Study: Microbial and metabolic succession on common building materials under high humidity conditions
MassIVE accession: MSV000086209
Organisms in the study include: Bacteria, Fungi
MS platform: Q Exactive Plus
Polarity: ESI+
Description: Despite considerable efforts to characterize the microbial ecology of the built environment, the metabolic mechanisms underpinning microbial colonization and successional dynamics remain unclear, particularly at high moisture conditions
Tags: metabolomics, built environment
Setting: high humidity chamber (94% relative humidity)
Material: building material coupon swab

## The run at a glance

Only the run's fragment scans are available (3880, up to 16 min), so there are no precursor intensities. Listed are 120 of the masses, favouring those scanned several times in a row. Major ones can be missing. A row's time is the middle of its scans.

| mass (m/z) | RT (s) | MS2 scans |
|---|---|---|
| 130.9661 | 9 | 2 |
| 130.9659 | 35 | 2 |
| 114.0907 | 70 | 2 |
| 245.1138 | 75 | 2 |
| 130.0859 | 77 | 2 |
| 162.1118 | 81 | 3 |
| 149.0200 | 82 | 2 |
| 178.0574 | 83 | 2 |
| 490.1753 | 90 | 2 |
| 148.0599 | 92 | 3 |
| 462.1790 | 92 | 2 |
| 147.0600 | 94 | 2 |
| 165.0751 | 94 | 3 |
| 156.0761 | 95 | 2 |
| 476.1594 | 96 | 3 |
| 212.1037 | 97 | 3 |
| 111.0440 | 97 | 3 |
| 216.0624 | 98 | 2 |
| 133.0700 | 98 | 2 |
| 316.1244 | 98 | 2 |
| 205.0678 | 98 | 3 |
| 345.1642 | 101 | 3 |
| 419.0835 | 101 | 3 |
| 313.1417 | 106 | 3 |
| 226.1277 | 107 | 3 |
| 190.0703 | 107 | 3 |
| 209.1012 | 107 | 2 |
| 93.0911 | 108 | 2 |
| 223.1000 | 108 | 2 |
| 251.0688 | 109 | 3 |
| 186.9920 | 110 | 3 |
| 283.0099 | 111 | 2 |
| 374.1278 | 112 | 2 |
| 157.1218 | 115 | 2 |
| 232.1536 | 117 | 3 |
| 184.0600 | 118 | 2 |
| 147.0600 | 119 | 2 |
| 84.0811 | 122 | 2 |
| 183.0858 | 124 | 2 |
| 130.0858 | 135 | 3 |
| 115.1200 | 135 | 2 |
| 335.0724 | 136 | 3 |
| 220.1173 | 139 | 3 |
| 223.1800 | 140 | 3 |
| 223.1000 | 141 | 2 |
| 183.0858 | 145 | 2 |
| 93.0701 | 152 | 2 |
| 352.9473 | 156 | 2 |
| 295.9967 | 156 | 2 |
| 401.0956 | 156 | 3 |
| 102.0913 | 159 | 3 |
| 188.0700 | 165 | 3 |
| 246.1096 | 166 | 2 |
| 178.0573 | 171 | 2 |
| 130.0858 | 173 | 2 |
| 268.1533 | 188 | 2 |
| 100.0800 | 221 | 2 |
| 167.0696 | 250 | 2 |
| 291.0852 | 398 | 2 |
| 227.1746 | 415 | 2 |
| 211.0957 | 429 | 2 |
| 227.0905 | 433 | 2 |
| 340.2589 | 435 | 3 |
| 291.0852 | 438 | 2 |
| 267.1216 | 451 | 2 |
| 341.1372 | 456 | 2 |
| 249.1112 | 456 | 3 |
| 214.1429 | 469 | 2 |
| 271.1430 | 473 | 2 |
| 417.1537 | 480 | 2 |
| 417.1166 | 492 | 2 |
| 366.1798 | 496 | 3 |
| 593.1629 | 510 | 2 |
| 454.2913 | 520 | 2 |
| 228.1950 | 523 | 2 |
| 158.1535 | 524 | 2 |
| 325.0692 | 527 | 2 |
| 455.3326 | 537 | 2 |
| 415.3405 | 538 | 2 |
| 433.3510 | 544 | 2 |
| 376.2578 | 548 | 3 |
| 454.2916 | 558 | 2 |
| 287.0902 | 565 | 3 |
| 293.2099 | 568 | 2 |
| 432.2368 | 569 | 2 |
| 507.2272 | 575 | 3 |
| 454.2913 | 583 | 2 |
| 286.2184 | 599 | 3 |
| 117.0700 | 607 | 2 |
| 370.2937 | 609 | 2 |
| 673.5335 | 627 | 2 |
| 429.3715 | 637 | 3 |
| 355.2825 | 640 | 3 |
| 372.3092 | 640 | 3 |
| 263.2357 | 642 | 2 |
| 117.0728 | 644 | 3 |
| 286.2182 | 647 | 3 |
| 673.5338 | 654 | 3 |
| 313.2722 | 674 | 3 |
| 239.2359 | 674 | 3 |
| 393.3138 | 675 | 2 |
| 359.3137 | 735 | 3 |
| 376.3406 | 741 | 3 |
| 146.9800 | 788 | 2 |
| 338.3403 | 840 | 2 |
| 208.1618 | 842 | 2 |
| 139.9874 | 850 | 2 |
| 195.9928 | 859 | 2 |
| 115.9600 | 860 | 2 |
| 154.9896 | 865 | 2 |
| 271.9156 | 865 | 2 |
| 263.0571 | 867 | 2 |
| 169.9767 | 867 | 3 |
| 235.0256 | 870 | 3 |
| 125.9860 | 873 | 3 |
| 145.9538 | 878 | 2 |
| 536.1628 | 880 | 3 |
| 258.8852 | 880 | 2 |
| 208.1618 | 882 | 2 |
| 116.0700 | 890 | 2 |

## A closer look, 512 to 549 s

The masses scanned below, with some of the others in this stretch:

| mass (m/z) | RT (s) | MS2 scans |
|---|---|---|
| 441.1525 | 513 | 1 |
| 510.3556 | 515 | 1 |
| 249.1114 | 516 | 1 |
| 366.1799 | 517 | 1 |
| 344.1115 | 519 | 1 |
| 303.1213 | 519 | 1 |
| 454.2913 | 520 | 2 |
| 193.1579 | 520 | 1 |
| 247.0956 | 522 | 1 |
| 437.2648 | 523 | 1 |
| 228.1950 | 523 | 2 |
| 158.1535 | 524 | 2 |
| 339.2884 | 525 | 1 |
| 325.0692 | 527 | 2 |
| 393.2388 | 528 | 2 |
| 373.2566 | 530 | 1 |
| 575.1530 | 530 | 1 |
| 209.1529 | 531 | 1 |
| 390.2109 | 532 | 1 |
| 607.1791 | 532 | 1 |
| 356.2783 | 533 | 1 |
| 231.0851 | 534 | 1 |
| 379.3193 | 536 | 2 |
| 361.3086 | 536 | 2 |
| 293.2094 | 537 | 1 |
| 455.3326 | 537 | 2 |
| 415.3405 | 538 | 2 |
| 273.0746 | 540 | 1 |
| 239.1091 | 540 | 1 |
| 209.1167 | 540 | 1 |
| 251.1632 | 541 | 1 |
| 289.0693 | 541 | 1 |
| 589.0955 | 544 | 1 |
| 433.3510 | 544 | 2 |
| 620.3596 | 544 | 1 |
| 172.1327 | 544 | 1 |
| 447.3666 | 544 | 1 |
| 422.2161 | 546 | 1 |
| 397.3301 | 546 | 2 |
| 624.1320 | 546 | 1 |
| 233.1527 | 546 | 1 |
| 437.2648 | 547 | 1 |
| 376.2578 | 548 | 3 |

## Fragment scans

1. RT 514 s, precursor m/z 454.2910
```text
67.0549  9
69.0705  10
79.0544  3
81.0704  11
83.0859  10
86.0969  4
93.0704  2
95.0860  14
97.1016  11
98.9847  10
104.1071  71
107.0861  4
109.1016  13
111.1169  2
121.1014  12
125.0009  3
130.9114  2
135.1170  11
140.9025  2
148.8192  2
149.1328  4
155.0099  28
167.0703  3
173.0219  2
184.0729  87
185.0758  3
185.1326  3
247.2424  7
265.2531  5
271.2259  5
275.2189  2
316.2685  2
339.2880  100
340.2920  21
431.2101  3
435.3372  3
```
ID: lysophosphatidylcholine; LPC 13:0; C21H44NO7P; [M+H]+.
Peak formulas, by exact mass:
  67.0549: C5H7+
  69.0705: C5H9+
  81.0704: C6H9+
  83.0859: C6H11+
  95.0860: C7H11+
  97.1016: C7H13+
  98.9847: H4O4P+
  104.1071: C5H14NO+
  109.1016: C8H13+
  121.1014: C9H13+
  135.1170: C10H15+
  155.0099: C3H8O5P+
  184.0729: C5H15NO4P+
  247.2424: C18H31+
  265.2531: C18H33O+
  271.2259: C16H31O3+

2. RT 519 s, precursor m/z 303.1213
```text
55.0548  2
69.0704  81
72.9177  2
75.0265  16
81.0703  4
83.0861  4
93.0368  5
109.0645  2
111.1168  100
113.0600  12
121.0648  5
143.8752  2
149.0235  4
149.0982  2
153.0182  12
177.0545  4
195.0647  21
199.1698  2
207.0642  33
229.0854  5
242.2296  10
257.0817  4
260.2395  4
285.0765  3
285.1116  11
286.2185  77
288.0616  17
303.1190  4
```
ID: Composition C17H19O5+; not identified further.

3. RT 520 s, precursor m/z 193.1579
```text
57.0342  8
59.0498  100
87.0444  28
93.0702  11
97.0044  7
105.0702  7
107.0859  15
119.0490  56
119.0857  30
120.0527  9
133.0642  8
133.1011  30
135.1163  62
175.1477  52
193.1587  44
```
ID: Composition C13H21O+; not identified further. Possibly formed in the source. (p = 1.00).
Peak formulas, by exact mass:
  57.0342: C3H5O+
  59.0498: C3H7O+
  93.0702: C7H9+
  105.0702: C8H9+
  107.0859: C8H11+
  119.0857: C9H11+
  133.1011: C10H13+
  135.1163: C10H15+
  175.1477: C13H19+
  193.1587: C13H21O+ precursor

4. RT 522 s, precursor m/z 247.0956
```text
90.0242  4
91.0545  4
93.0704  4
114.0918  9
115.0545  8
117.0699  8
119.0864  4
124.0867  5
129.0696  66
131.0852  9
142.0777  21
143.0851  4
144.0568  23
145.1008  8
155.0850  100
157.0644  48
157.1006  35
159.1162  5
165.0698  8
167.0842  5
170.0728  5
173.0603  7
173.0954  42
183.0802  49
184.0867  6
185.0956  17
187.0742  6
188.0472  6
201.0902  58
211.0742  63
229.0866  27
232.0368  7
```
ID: Composition C14H15O4+; not identified further. (p = 1.00).
Peak formulas, by exact mass:
  91.0545: C7H7+
  93.0704: C7H9+
  115.0545: C9H7+
  117.0699: C9H9+
  119.0864: C9H11+
  129.0696: C10H9+
  131.0852: C10H11+
  142.0777: C11H10+•
  143.0851: C11H11+
  144.0568: C10H8O+•
  145.1008: C11H13+
  155.0850: C12H11+
  157.0644: C11H9O+
  157.1006: C12H13+
  159.1162: C12H15+
  165.0698: C13H9+
  173.0603: C11H9O2+
  173.0954: C12H13O+
  183.0802: C13H11O+
  185.0956: C13H13O+
  187.0742: C12H11O2+
  201.0902: C13H13O2+
  229.0866: C14H13O3+

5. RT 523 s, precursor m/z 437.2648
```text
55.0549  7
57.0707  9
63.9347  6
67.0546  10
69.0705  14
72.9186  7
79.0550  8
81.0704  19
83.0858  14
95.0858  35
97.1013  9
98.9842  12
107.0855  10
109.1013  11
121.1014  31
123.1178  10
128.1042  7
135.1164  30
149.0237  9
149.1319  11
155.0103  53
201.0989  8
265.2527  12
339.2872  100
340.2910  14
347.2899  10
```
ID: Composition C21H42O7P+; not identified further. (p = 1.00).
Peak formulas, by exact mass:
  55.0549: C4H7+
  57.0707: C4H9+
  67.0546: C5H7+
  69.0705: C5H9+
  79.0550: C6H7+
  81.0704: C6H9+
  83.0858: C6H11+
  95.0858: C7H11+
  97.1013: C7H13+
  98.9842: H4O4P+
  107.0855: C8H11+
  109.1013: C8H13+
  121.1014: C9H13+
  135.1164: C10H15+
  149.0237: C8H5O3+
  149.1319: C11H17+
  155.0103: C3H8O5P+
  265.2527: C18H33O+

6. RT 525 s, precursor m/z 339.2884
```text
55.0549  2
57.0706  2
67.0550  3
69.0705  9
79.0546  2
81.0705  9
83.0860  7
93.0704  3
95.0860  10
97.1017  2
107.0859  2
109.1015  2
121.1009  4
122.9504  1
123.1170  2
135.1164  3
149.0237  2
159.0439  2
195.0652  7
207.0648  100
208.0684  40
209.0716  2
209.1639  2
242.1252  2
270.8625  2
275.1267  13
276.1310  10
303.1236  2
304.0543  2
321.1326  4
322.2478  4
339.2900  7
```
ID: Best ion formula, uncertain: C21H39O3+. Some main peaks are unassigned, so the spectrum may be mixed.

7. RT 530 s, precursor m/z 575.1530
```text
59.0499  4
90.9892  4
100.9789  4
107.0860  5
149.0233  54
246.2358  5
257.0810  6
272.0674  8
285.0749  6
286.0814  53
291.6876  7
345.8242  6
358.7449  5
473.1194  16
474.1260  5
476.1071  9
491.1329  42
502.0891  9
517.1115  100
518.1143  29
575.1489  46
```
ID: Ion C31H27O11+, likely [M+H]+ of C31H26O11; structure open. (p = 0.95).
Peak formulas, by exact mass:
  59.0499: C3H7O+
  107.0860: C8H11+
  149.0233: C8H5O3+
  257.0810: C15H13O4+
  285.0749: C16H13O5+
  491.1329: C27H23O9+
  517.1115: C28H21O10+
  575.1489: C31H27O11+ precursor
Possible structures for C31H26O11 [M+H]+ (probability):
  Aurasperone F, COc1cc(OC)c2c(O)c3c(=O)cc(C)oc3c(-c3c(O)cc4cc5c(c(O)c4c3OC)C(=O)CC(C)(O)O5)c2c1: 0.12
  Teratopyrone B, COc1cc(OC)c2c(O)c3c(=O)cc(C)oc3c(-c3c(OC)cc4cc5c(c(O)c4c3O)C(=O)CC(C)(O)O5)c2c1: 0.05
  COc1cc(OC)c2c(O)c3c(c(-c4c(O)cc5cc(O)c6c(=O)cc(C)oc6c5c4OC)c2c1)OC(C)(O)CC3=O: 0.05
  Nigerasperone C, COc1cc(OC)c2c(O)c3c(c(-c4c(OC)c5c(O)c6c(O)cc(C)oc6cc5cc4=O)c2c1)OC(C)(O)CC3=O: 0.05
  something else: 0.73

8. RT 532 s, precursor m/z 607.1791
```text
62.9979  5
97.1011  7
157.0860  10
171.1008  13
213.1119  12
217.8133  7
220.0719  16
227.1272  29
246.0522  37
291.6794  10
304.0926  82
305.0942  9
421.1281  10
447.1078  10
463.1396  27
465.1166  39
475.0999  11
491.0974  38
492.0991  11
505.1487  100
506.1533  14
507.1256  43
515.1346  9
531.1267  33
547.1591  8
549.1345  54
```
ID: Composition C32H31O12+; not identified further. (p = 0.98). Class: Naphthopyrans.
Peak formulas, by exact mass:
  97.1011: C7H13+
  157.0860: C8H13O3+
  171.1008: C9H15O3+
  213.1119: C11H17O4+
  220.0719: C12H12O4+•
  227.1272: C12H19O4+
  246.0522: C13H10O5+•
  304.0926: C16H16O6+•
  421.1281: C24H21O7+
  447.1078: C25H19O8+
  463.1396: C26H23O8+
  465.1166: C25H21O9+
  475.0999: C26H19O9+
  491.0974: C26H19O10+
  505.1487: C28H25O9+
  515.1346: C29H23O9+
  531.1267: C29H23O10+
  547.1591: C30H27O10+

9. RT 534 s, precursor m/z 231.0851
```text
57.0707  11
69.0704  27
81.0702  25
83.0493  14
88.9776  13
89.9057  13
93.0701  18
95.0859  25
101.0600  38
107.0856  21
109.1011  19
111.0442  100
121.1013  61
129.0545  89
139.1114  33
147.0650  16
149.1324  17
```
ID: Best ion formula, uncertain: C10H15O6+. (p = 0.61).
Peak formulas, by exact mass:
  57.0707: C4H9+
  69.0704: C5H9+
  81.0702: C6H9+
  83.0493: C5H7O+
  93.0701: C7H9+
  95.0859: C7H11+
  101.0600: C5H9O2+
  107.0856: C8H11+
  109.1011: C8H13+
  111.0442: C6H7O2+
  129.0545: C6H9O3+
  147.0650: C6H11O4+

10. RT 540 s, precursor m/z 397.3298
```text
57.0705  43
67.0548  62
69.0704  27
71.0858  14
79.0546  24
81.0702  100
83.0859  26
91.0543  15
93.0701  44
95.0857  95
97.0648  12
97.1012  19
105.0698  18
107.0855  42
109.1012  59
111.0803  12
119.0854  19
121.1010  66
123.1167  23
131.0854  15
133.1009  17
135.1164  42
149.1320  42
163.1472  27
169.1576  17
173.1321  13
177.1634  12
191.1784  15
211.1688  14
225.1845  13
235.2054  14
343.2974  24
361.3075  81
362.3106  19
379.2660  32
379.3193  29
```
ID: Composition C24H45O4+; not identified further. (p = 0.97).
Peak formulas, by exact mass:
  57.0705: C4H9+
  67.0548: C5H7+
  69.0704: C5H9+
  71.0858: C5H11+
  79.0546: C6H7+
  81.0702: C6H9+
  83.0859: C6H11+
  91.0543: C7H7+
  93.0701: C7H9+
  95.0857: C7H11+
  97.0648: C6H9O+
  97.1012: C7H13+
  105.0698: C8H9+
  107.0855: C8H11+
  109.1012: C8H13+
  111.0803: C7H11O+
  119.0854: C9H11+
  121.1010: C9H13+
  123.1167: C9H15+
  131.0854: C10H11+
  133.1009: C10H13+
  135.1164: C10H15+
  149.1320: C11H17+
  163.1472: C12H19+
  169.1576: C11H21O+
  173.1321: C13H17+
  177.1634: C13H21+
  191.1784: C14H23+
  211.1688: C13H23O2+
  225.1845: C14H25O2+
  235.2054: C16H27O+
  379.3193: C24H43O3+

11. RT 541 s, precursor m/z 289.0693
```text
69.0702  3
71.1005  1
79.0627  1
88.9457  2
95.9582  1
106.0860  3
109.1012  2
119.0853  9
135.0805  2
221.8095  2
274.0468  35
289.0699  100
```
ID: Ion C15H13O6+, likely [M+H]+ of C15H12O6; structure open. (p = 0.96).
Peak formulas, by exact mass:
  274.0468: C14H10O6+•
  289.0699: C15H13O6+ precursor

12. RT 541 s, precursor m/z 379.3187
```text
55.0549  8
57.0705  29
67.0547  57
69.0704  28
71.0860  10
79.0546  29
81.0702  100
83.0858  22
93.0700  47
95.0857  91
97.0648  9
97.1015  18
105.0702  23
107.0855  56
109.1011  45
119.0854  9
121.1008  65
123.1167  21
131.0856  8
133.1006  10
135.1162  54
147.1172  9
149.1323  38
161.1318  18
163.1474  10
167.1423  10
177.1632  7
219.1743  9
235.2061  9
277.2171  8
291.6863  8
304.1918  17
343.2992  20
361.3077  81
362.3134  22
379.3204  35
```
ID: Composition C24H43O3+; not identified further. (p = 0.98).
Peak formulas, by exact mass:
  55.0549: C4H7+
  57.0705: C4H9+
  67.0547: C5H7+
  69.0704: C5H9+
  71.0860: C5H11+
  79.0546: C6H7+
  81.0702: C6H9+
  83.0858: C6H11+
  93.0700: C7H9+
  95.0857: C7H11+
  97.0648: C6H9O+
  97.1015: C7H13+
  105.0702: C8H9+
  107.0855: C8H11+
  109.1011: C8H13+
  119.0854: C9H11+
  121.1008: C9H13+
  123.1167: C9H15+
  131.0856: C10H11+
  133.1006: C10H13+
  135.1162: C10H15+
  147.1172: C11H15+
  149.1323: C11H17+
  161.1318: C12H17+
  163.1474: C12H19+
  167.1423: C11H19O+
  177.1632: C13H21+
  219.1743: C15H23O+
  235.2061: C16H27O+
  277.2171: C18H29O2+
  343.2992: C24H39O+
  379.3204: C24H43O3+ precursor

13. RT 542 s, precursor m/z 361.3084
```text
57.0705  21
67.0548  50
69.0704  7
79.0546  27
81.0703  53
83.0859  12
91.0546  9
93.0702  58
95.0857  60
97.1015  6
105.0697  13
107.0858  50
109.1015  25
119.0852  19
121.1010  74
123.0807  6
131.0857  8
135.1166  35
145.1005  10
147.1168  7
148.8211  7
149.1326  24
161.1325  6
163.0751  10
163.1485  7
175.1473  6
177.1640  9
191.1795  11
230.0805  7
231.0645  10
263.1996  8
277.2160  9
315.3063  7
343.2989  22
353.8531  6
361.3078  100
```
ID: Composition C24H41O2+; not identified further. (p = 1.00). Class: Fatty Acyls.
Peak formulas, by exact mass:
  57.0705: C4H9+
  67.0548: C5H7+
  69.0704: C5H9+
  79.0546: C6H7+
  81.0703: C6H9+
  83.0859: C6H11+
  91.0546: C7H7+
  93.0702: C7H9+
  95.0857: C7H11+
  97.1015: C7H13+
  105.0697: C8H9+
  107.0858: C8H11+
  109.1015: C8H13+
  119.0852: C9H11+
  121.1010: C9H13+
  123.0807: C8H11O+
  131.0857: C10H11+
  135.1166: C10H15+
  145.1005: C11H13+
  147.1168: C11H15+
  149.1326: C11H17+
  161.1325: C12H17+
  163.0751: C10H11O2+
  163.1485: C12H19+
  175.1473: C13H19+
  177.1640: C13H21+
  191.1795: C14H23+
  263.1996: C17H27O2+
  277.2160: C18H29O2+
  343.2989: C24H39O+
  361.3078: C24H41O2+ precursor

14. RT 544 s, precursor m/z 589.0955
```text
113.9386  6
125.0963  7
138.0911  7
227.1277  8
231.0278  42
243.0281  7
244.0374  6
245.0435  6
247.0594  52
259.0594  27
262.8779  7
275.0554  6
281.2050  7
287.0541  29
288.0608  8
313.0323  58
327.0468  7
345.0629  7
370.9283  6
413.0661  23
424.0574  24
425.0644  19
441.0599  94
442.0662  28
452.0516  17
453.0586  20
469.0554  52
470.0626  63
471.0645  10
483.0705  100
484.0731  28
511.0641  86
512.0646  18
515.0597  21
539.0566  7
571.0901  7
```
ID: Composition C30H21O13+; not identified further. (p = 0.99).
Peak formulas, by exact mass:
  231.0278: C12H7O5+
  243.0281: C13H7O5+
  245.0435: C13H9O5+
  247.0594: C13H11O5+
  259.0594: C14H11O5+
  275.0554: C14H11O6+
  287.0541: C15H11O6+
  413.0661: C24H13O7+
  425.0644: C25H13O7+
  441.0599: C25H13O8+
  470.0626: C26H14O9+•
  483.0705: C27H15O9+
  511.0641: C28H15O10+
  515.0597: C27H15O11+

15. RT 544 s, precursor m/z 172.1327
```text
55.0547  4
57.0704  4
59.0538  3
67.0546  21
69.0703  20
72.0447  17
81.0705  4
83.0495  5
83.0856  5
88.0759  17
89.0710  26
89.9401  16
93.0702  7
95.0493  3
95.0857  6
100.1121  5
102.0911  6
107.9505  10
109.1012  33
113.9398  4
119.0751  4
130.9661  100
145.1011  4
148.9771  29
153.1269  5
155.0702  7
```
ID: Composition C9H18NO2+; not identified further. Possibly formed in the source.

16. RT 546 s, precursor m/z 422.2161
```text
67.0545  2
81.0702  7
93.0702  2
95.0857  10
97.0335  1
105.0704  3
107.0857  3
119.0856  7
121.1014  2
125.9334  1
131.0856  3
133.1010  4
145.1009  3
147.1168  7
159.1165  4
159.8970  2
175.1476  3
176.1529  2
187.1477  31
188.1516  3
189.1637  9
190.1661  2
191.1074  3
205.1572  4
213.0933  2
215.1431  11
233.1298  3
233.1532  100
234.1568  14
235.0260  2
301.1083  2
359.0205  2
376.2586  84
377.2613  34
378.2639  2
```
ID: Best ion formula, uncertain: C22H32NO7+. (p = 0.82).
Peak formulas, by exact mass:
  81.0702: C6H9+
  95.0857: C7H11+
  119.0856: C9H11+
  147.1168: C11H15+
  187.1477: C14H19+
  189.1637: C14H21+
  215.1431: C15H19O+
  233.1532: C15H21O2+

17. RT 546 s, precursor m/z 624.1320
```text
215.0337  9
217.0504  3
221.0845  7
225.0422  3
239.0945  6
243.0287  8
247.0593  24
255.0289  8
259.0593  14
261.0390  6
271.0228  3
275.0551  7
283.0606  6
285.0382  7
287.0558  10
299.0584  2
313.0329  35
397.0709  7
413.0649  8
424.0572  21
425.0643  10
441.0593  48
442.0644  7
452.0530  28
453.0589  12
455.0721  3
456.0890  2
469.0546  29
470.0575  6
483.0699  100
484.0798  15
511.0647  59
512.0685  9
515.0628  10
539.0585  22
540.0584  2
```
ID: Tentatively Xanthoepocin 130120, COC12OC1(C13OC1(OC)C(=O)c1cc4cc(C)oc(=O)c4c(O)c1C3O)C(O)c1c(cc3cc(C)oc(=O)c3c1O)C2=O (C30H22O14, [M+NH4]+). (p = 0.69). Class: Naphthopyrans.
Peak formulas, by exact mass:
  215.0337: C12H7O4+
  243.0287: C13H7O5+
  247.0593: C13H11O5+
  259.0593: C14H11O5+
  261.0390: C13H9O6+
  275.0551: C14H11O6+
  283.0606: C16H11O5+
  285.0382: C15H9O6+
  287.0558: C15H11O6+
  313.0329: C16H9O7+
  397.0709: C24H13O6+
  413.0649: C24H13O7+
  425.0643: C25H13O7+
  441.0593: C25H13O8+
  483.0699: C27H15O9+
  484.0798: C27H16O9+•
  511.0647: C28H15O10+
  515.0628: C27H15O11+
  539.0585: C29H15O11+
Possible structures for C30H22O14 [M+NH4]+ (probability):
  Xanthoepocin 130120, COC12OC1(C13OC1(OC)C(=O)c1cc4cc(C)oc(=O)c4c(O)c1C3O)C(O)c1c(cc3cc(C)oc(=O)c3c1O)C2=O: 0.69
  something else: 0.31

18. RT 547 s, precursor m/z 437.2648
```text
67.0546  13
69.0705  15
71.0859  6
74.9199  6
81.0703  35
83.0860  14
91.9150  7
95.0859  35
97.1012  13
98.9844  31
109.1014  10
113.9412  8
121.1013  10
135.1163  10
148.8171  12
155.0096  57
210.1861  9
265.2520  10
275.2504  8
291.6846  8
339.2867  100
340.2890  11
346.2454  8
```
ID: Composition C21H42O7P+; not identified further. (p = 1.00). Class: Glycerophospholipids.
Peak formulas, by exact mass:
  67.0546: C5H7+
  69.0705: C5H9+
  71.0859: C5H11+
  81.0703: C6H9+
  83.0860: C6H11+
  95.0859: C7H11+
  97.1012: C7H13+
  98.9844: H4O4P+
  109.1014: C8H13+
  121.1013: C9H13+
  135.1163: C10H15+
  155.0096: C3H8O5P+
  265.2520: C18H33O+

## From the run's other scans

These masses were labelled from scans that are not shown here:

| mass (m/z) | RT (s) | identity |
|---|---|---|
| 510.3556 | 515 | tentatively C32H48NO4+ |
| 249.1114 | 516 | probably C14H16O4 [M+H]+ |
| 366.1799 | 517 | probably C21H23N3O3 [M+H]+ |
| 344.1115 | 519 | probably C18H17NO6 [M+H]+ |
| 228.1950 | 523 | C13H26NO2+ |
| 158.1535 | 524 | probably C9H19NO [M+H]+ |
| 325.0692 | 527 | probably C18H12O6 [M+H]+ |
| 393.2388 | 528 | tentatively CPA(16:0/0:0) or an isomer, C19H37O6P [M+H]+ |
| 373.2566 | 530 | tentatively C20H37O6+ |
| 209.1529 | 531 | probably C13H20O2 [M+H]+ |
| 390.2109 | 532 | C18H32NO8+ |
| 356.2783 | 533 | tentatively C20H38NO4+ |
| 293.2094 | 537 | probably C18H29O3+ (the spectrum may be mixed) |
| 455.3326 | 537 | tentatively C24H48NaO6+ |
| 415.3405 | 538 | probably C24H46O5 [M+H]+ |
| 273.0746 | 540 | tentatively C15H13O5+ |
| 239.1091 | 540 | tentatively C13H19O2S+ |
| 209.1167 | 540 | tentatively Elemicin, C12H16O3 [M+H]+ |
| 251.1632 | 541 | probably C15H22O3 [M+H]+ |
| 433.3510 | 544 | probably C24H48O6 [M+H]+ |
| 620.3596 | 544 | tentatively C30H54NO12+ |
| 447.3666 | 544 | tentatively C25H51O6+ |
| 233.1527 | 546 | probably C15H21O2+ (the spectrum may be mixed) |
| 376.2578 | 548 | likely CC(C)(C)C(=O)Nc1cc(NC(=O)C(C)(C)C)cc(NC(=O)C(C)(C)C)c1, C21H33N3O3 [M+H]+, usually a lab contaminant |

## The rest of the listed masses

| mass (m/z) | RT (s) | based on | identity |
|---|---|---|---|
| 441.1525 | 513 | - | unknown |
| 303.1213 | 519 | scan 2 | probably C17H19O5+ |
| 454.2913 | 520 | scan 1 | LPC 13:0, C21H44NO7P [M+H]+ |
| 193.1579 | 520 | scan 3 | C13H21O+ |
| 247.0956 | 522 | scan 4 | C14H15O4+ |
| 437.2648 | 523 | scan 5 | C21H42O7P+ |
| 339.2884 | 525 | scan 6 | tentatively C21H39O3+ (the spectrum may be mixed) |
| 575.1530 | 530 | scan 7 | probably C31H26O11 [M+H]+ |
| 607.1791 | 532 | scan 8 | C32H31O12+ |
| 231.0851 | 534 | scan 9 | tentatively C10H15O6+ |
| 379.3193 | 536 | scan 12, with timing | probably [M+H-2H2O]+ of the molecule that gives 415.3405 (C24H46O5) |
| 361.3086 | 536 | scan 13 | C24H41O2+ |
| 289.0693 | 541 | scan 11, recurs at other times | probably C15H12O6 [M+H]+ (perhaps background, or a peak's tail) |
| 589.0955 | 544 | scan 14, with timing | probably [M+H-H2O]+ of the molecule that gives 624.1320 (tentatively Xanthoepocin 130120) |
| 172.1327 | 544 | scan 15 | probably C9H18NO2+ |
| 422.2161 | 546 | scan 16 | tentatively C22H32NO7+ |
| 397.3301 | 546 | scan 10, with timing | probably [M+H-2H2O]+ of the molecule that gives 433.3510 (C24H48O6) |
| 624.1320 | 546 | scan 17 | tentatively Xanthoepocin 130120, C30H22O14 [M+NH4]+ |
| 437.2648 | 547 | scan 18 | C21H42O7P+ |

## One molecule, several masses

- At 538 s, 2 masses probably come from one molecule, C24H46O5: 415.3405 [M+H]+ and 379.3193 [M+H-2H2O]+.
- At 544 s, 2 masses probably come from one molecule, C24H48O6: 433.3510 [M+H]+ and 397.3301 [M+H-2H2O]+.
- At 546 s, 2 masses probably come from one molecule, tentatively Xanthoepocin 130120 (C30H22O14): 624.1320 [M+NH4]+ and 589.0955 [M+H-H2O]+.